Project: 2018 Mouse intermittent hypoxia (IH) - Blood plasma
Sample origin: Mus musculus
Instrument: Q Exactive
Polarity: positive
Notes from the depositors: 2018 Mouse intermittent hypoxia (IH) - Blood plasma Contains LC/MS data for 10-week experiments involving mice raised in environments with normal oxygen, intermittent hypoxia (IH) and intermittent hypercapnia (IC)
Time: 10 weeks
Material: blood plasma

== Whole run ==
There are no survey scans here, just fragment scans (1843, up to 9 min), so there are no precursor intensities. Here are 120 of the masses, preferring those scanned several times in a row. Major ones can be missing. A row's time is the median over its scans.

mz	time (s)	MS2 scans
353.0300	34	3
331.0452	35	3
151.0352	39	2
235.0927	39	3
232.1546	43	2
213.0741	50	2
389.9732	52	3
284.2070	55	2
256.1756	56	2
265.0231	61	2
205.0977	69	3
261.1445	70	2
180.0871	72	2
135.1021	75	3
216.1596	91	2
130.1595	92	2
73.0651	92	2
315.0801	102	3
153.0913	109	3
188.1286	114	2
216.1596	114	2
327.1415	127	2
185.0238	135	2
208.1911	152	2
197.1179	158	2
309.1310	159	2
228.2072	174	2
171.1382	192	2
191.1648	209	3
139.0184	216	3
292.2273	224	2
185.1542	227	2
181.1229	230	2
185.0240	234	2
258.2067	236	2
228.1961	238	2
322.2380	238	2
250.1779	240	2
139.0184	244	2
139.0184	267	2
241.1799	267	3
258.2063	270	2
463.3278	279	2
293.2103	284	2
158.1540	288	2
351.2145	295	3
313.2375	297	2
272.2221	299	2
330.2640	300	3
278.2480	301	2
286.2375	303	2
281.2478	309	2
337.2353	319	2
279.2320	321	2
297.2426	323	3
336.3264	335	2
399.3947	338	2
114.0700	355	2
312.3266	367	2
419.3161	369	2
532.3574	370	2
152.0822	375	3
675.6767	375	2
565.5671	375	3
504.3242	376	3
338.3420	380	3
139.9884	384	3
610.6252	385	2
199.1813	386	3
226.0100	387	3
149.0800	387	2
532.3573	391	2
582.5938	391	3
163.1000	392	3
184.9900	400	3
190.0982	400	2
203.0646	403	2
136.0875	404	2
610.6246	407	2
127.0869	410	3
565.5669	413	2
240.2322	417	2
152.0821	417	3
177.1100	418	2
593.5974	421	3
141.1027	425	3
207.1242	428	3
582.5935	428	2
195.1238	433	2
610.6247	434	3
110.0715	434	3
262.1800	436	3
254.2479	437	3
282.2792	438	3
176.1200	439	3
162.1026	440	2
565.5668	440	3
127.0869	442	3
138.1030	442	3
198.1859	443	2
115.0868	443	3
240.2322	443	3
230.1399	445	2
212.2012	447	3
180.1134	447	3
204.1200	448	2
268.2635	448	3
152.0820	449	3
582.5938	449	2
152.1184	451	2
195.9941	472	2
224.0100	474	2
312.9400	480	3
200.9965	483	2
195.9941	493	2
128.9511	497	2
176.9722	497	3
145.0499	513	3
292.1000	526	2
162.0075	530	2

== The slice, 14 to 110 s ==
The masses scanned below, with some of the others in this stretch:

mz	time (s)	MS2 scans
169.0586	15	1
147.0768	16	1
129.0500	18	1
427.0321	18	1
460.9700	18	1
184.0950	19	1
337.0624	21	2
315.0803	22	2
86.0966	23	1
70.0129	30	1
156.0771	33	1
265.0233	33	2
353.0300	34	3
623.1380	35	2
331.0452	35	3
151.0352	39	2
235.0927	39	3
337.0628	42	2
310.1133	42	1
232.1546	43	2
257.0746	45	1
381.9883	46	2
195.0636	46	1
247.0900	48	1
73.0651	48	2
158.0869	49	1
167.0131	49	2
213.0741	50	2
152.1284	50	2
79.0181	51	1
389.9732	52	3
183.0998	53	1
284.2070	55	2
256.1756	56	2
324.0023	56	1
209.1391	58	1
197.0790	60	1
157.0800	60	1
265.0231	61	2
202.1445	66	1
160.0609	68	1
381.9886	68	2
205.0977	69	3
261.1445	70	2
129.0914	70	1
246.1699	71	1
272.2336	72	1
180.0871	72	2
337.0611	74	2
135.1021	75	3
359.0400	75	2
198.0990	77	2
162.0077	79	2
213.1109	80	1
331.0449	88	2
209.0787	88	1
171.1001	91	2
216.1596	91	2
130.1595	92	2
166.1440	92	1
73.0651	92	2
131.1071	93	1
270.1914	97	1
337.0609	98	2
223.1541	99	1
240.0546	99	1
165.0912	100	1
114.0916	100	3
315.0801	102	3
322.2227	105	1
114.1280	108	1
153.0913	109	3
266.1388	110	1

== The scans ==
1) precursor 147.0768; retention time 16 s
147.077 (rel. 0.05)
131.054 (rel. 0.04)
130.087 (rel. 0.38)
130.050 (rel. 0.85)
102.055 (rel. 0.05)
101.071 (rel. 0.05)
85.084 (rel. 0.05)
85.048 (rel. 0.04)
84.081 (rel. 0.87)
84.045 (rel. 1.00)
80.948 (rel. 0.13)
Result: Likely Glutamine, NC(=O)CCC(N)C(=O)O (C5H10N2O3, [M+H]+). Class: Carboxylic acids and derivatives.
Peak formulas, by exact mass:
m/z 84.045 C4H6NO+
m/z 101.071 C4H9N2O+
m/z 102.055 C4H8NO2+
m/z 130.050 C5H8NO3+
m/z 147.077 precursor
Ranked candidates for C5H10N2O3 [M+H]+:
Glutamine, NC(=O)CCC(N)C(=O)O (0.89)
other (0.11)

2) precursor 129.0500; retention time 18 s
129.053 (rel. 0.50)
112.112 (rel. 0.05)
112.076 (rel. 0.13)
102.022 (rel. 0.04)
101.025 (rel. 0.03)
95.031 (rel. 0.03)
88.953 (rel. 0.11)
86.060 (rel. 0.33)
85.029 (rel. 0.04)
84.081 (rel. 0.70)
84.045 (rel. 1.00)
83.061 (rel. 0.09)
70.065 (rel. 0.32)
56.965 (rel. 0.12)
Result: Low-mass fragments fit 83.061 C4H7N2+, 70.065 C4H8N+.

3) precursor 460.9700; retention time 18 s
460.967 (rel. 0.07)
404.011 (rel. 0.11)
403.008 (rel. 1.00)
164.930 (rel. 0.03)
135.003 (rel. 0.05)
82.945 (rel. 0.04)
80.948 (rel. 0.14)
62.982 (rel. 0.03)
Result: Likely inorganic or metal-containing ion.

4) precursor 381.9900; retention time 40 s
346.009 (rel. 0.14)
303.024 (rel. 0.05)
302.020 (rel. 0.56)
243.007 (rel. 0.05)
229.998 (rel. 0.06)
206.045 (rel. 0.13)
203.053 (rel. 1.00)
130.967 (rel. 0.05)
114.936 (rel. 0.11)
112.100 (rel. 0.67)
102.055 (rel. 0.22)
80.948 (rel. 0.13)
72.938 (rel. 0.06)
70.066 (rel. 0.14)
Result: Low-mass fragments fit 102.055 C4H8NO2+, 70.066 C4H8N+.

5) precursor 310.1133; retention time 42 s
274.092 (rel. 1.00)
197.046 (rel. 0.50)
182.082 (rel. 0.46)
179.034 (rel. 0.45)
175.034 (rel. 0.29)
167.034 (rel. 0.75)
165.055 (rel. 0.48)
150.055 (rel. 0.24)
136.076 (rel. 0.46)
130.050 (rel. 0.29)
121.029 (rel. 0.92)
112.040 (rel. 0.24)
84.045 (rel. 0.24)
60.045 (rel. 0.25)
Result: [M+H]+ of C11H19NO9; probably N-acetylneuraminate, CC(=O)NC1C(O)CC(O)(C(=O)O)OC1C(O)C(O)CO or a near isomer.
Peak formulas, by exact mass:
m/z 60.045 C2H6NO+
m/z 84.045 C4H6NO+
m/z 112.040 C5H6NO2+
m/z 121.029 C7H5O2+
m/z 130.050 C5H8NO3+
m/z 136.076 C8H10NO+
m/z 150.055 C8H8NO2+
m/z 165.055 C9H9O3+
m/z 167.034 C8H7O4+
m/z 179.034 C9H7O4+
m/z 182.082 C9H12NO3+
m/z 197.046 C9H9O5+
m/z 274.092 C11H16NO7+
Ranked candidates for C11H19NO9 [M+H]+:
N-acetylneuraminate, CC(=O)NC1C(O)CC(O)(C(=O)O)OC1C(O)C(O)CO (0.35)
Aceneuramic acid, CC(=O)NC(C(O)CC(=O)C(=O)O)C(O)C(O)C(O)CO (0.06)
CC(=O)NC1C(O)CC(O)(C(=O)O)OC(CO)C(O)C1O (0.05)
other (0.54)

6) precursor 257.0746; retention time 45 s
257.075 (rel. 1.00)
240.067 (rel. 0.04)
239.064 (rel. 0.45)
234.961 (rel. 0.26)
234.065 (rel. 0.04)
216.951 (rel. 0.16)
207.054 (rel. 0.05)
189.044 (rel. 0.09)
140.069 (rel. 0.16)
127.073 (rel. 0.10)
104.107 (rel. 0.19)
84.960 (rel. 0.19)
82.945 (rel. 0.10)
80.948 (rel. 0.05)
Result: Tentative composition C8H14N2NaO6+. This ion alone may not settle the call.
Peak formulas, by exact mass:
m/z 104.107 C5H14NO+
m/z 127.073 C5H12NaO2+
m/z 140.069 C5H11NNaO2+
m/z 239.064 C8H12N2NaO5+
m/z 257.075 precursor

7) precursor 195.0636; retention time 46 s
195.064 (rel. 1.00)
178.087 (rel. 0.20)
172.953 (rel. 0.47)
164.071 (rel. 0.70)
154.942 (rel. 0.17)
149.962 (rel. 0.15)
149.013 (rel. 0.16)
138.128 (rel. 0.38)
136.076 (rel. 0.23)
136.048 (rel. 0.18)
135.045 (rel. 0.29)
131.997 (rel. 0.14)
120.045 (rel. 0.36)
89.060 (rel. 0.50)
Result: Tentative composition C8H12NaO4+. The call may need more than this one scan. Much of the strong signal is not assigned to this ion.

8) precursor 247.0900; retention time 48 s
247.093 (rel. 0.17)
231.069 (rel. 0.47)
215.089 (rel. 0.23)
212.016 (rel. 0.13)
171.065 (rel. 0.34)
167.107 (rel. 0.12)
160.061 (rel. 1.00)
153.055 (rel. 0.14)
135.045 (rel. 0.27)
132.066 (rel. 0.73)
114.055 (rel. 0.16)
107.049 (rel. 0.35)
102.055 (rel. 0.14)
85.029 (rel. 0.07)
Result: C9H15N2O6+; most likely C9H14N2O6 as [M+H]+. No structure assigned. Class: Carboxylic acids and derivatives.
Peak formulas, by exact mass:
m/z 85.029 C4H5O2+
m/z 102.055 C4H8NO2+
m/z 107.049 C7H7O+
m/z 114.055 C5H8NO2+
m/z 132.066 C5H10NO3+
m/z 135.045 C8H7O2+
m/z 153.055 C8H9O3+
m/z 160.061 C6H10NO4+
m/z 171.065 C8H11O4+
m/z 247.093 precursor

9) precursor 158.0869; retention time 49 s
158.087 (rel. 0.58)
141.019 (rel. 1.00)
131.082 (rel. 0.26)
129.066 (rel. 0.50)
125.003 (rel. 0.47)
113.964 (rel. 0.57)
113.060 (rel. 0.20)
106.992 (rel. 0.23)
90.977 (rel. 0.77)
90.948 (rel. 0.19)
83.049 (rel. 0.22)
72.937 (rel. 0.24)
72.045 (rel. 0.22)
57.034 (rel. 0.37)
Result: Unassigned.

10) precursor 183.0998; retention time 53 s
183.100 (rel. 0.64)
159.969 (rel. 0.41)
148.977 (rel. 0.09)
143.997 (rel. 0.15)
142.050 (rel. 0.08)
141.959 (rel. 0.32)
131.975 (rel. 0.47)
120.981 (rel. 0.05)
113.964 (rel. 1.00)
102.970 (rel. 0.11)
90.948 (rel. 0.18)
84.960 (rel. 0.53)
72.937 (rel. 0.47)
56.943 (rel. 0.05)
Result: Likely inorganic or metal-containing ion.

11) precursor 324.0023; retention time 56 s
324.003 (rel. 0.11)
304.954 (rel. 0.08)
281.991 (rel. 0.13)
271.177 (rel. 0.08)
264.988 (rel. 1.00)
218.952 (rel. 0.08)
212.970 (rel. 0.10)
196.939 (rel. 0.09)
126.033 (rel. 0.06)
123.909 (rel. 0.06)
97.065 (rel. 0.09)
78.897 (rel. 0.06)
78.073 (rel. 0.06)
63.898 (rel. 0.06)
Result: Likely inorganic or metal-containing ion.

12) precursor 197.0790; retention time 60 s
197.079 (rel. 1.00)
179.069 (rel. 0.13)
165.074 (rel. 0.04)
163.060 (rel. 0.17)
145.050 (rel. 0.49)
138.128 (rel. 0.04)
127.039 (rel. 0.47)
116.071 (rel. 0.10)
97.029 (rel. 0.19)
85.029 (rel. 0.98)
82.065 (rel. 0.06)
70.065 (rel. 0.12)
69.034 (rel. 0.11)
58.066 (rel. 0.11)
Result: Neutral losses: H2O to 179.069. Low-mass fragments fit 145.050 C6H9O4+, 127.039 C6H7O3+, 116.071 C5H10NO2+, 97.029 C5H5O2+, 85.029 C4H5O2+, 69.034 C4H5O+, 58.066 C3H8N+.

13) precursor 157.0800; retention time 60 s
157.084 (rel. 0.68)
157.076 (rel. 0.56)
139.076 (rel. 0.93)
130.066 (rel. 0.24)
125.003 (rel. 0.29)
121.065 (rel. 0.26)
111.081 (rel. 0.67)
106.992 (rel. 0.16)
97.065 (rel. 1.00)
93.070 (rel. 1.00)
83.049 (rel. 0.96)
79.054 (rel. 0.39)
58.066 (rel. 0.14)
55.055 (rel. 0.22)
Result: Low-mass fragments fit 93.070 C7H9+, 79.054 C6H7+, 58.066 C3H8N+, 55.055 C4H7+.

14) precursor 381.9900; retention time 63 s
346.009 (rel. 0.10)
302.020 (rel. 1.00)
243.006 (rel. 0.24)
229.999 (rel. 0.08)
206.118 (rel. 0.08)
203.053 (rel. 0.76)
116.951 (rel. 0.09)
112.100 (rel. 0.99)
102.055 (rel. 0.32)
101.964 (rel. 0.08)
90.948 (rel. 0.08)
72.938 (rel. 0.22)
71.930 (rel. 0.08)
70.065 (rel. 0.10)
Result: Low-mass fragments fit 102.055 C4H8NO2+, 70.065 C4H8N+.

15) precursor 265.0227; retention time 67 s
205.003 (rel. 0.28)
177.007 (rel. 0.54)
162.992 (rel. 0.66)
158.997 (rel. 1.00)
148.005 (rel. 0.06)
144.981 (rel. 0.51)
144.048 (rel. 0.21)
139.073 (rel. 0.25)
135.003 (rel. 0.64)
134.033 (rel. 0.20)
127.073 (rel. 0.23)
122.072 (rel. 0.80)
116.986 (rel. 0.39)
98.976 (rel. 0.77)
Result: Neutral losses: C2H4O2 to 205.003.

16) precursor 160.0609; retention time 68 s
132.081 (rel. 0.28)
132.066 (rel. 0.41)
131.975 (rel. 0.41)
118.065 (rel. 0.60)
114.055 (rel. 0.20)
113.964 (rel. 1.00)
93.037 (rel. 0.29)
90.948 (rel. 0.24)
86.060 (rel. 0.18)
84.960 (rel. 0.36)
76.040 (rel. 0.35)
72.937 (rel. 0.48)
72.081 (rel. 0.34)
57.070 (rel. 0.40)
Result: Tentative composition C6H10NO4+. The call may need more than this one scan. Much of the strong signal is not assigned to this ion.

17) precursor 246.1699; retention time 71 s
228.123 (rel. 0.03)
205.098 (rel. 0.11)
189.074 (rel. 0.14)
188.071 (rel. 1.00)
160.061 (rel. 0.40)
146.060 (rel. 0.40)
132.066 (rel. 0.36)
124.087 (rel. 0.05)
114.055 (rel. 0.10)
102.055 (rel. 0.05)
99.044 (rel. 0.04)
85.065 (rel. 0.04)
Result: Tentative composition C12H24NO4+. Much of the strong signal is not assigned to this ion.

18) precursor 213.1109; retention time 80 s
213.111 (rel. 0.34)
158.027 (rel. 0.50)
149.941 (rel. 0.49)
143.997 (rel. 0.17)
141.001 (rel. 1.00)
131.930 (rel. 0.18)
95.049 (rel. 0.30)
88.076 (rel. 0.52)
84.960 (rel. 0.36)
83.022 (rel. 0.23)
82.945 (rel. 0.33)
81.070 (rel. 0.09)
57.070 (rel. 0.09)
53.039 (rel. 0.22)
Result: Low-mass fragments fit 95.049 C6H7O+, 88.076 C4H10NO+, 81.070 C6H9+, 57.070 C4H9+, 53.039 C4H5+.

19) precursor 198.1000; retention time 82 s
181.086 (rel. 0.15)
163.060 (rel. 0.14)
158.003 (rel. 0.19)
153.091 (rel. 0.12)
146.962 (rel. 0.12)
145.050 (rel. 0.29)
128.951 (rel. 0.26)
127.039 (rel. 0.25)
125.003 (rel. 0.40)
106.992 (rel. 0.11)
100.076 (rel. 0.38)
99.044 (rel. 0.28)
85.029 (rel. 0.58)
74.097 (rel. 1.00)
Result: Low-mass fragments fit 153.091 C9H13O2+, 127.039 C6H7O3+, 74.097 C4H12N+.

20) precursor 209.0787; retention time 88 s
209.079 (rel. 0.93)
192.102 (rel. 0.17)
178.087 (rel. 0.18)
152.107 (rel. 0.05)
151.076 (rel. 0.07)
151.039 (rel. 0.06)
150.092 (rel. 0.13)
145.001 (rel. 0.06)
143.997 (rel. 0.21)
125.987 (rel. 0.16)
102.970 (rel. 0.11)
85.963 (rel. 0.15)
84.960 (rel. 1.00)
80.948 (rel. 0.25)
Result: No confident match or formula.

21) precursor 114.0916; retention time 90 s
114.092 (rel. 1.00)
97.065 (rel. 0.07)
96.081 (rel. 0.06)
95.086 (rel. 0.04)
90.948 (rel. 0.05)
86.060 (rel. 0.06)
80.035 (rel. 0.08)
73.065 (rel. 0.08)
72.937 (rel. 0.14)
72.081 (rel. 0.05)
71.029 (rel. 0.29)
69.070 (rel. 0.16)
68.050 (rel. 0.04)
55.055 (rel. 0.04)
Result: Composition C6H12NO+; not identified further.

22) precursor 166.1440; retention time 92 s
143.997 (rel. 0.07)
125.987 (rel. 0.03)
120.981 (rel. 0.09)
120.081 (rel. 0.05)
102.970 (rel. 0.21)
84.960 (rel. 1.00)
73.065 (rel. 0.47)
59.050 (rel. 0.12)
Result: C7H20NO3+; most likely C7H16O3 as [M+NH4]+. No structure assigned. Much of the strong signal is not assigned to this ion.

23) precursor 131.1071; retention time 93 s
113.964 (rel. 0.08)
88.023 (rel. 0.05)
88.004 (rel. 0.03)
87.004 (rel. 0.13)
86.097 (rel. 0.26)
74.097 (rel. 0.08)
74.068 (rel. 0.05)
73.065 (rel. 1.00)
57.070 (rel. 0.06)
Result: Low-mass fragments fit 86.097 C5H12N+, 74.097 C4H12N+, 73.065 C4H9O+, 57.070 C4H9+.

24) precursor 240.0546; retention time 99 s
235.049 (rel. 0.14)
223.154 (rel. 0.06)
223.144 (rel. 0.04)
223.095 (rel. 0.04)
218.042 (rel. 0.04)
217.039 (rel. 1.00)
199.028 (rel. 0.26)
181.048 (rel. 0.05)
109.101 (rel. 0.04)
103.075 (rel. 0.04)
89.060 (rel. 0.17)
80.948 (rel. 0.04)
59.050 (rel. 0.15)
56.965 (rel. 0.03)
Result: Likely metal adduct ion.

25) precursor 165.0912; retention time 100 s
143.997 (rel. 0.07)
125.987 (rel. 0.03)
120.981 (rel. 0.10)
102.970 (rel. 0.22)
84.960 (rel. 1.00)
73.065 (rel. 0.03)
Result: Tentative composition C10H13O2+. The call may need more than this one scan. Much of the strong signal is not assigned to this ion.

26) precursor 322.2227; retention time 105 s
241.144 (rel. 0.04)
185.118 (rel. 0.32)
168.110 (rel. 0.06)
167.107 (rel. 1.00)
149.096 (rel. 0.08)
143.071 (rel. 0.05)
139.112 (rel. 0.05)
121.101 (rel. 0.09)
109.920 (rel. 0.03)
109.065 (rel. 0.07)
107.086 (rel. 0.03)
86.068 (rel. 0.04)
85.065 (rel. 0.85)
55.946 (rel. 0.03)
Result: C15H32NO6+; most likely C15H28O6 as [M+NH4]+. No structure assigned.
Peak formulas, by exact mass:
m/z 85.065 C5H9O+
m/z 109.065 C7H9O+
m/z 121.101 C9H13+
m/z 139.112 C9H15O+
m/z 143.071 C7H11O3+
m/z 149.096 C10H13O+
m/z 167.107 C10H15O2+

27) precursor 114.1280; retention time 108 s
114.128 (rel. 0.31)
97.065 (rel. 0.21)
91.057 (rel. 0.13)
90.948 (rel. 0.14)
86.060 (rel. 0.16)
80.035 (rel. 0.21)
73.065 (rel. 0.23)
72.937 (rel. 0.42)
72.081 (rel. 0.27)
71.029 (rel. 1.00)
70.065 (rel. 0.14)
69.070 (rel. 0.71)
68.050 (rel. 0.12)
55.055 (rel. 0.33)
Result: C7H16N+; most likely C7H15N as [M+H]+. No structure assigned.

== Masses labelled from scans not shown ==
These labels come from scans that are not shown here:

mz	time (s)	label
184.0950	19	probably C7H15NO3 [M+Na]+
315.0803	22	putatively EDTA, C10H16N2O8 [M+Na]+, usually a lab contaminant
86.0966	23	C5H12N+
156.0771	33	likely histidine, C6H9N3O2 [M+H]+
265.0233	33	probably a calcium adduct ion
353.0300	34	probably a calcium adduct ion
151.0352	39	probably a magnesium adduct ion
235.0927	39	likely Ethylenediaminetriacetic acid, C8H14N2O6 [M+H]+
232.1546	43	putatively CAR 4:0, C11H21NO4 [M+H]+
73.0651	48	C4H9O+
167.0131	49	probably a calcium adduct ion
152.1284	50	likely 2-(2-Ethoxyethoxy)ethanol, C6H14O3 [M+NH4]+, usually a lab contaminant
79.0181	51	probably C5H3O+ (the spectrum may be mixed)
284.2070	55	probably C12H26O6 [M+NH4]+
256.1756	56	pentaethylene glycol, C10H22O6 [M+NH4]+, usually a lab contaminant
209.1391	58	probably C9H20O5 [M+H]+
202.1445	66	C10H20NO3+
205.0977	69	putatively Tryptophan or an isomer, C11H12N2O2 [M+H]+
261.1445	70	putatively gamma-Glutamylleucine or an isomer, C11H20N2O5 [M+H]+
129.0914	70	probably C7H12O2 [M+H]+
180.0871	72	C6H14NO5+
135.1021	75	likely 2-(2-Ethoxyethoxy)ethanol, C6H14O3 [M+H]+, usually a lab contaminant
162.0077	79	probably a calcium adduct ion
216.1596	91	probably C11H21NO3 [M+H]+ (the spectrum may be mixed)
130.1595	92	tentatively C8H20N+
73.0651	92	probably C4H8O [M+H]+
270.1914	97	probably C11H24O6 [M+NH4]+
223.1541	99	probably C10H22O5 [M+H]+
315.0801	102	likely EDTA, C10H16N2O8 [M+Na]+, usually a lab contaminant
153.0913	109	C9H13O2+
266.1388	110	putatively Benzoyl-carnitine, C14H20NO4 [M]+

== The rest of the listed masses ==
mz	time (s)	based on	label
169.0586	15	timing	probably [M+Na]+ of the molecule that gives 147.0768 (likely Glutamine)
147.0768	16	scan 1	likely Glutamine, C5H10N2O3 [M+H]+
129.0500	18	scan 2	no label
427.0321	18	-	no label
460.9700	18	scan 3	probably an inorganic or metal-containing ion
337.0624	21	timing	probably [M+2Na-H]+ of the molecule that gives 315.0803 (putatively EDTA), usually a lab contaminant
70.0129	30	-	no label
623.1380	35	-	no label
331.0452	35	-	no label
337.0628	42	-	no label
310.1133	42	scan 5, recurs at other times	likely N-acetylneuraminate or an isomer, C11H19NO9 [M+H]+ (perhaps background, or a peak's tail)
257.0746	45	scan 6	tentatively C8H14N2NaO6+
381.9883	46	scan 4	no label
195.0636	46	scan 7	tentatively C8H12NaO4+ (the spectrum may be mixed)
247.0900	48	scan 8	probably C9H14N2O6 [M+H]+
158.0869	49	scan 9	no label
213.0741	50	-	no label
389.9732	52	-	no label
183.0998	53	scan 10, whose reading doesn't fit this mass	no label
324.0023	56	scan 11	probably an inorganic or metal-containing ion
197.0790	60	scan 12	no label
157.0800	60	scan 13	no label
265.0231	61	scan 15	no label
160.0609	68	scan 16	tentatively C6H10NO4+ (the spectrum may be mixed)
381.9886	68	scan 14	no label
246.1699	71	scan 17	tentatively C12H24NO4+ (the spectrum may be mixed)
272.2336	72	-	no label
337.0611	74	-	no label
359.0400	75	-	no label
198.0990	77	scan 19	no label
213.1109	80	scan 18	no label
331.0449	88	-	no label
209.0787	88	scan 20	no label
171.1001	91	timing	probably [M+Na]+ of the molecule that gives 166.1440 (C7H16O3)
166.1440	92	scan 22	probably C7H16O3 [M+NH4]+ (the spectrum may be mixed)
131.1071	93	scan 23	no label
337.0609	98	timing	probably [M+2Na-H]+ of the molecule that gives 315.0801 (likely EDTA), usually a lab contaminant
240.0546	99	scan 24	probably a metal adduct ion
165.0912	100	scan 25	tentatively C10H13O2+ (the spectrum may be mixed)
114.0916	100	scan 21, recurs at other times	probably C6H12NO+ (perhaps background, or a peak's tail)
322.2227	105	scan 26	probably C15H28O6 [M+NH4]+
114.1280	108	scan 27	probably C7H15N [M+H]+

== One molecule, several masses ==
- At 16 s, 2 masses probably come from one molecule, likely Glutamine (C5H10N2O3): 147.0768 [M+H]+ and 169.0586 [M+Na]+.
- At 22 s, 2 masses probably come from one molecule, putatively EDTA (C10H16N2O8), usually a lab contaminant: 315.0803 [M+Na]+ and 337.0624 [M+2Na-H]+.
- At 92 s, 2 masses probably come from one molecule, C7H16O3: 166.1440 [M+NH4]+ and 171.1001 [M+Na]+.
- At 102 s, 2 masses probably come from one molecule, likely EDTA (C10H16N2O8), usually a lab contaminant: 315.0801 [M+Na]+ and 337.0609 [M+2Na-H]+.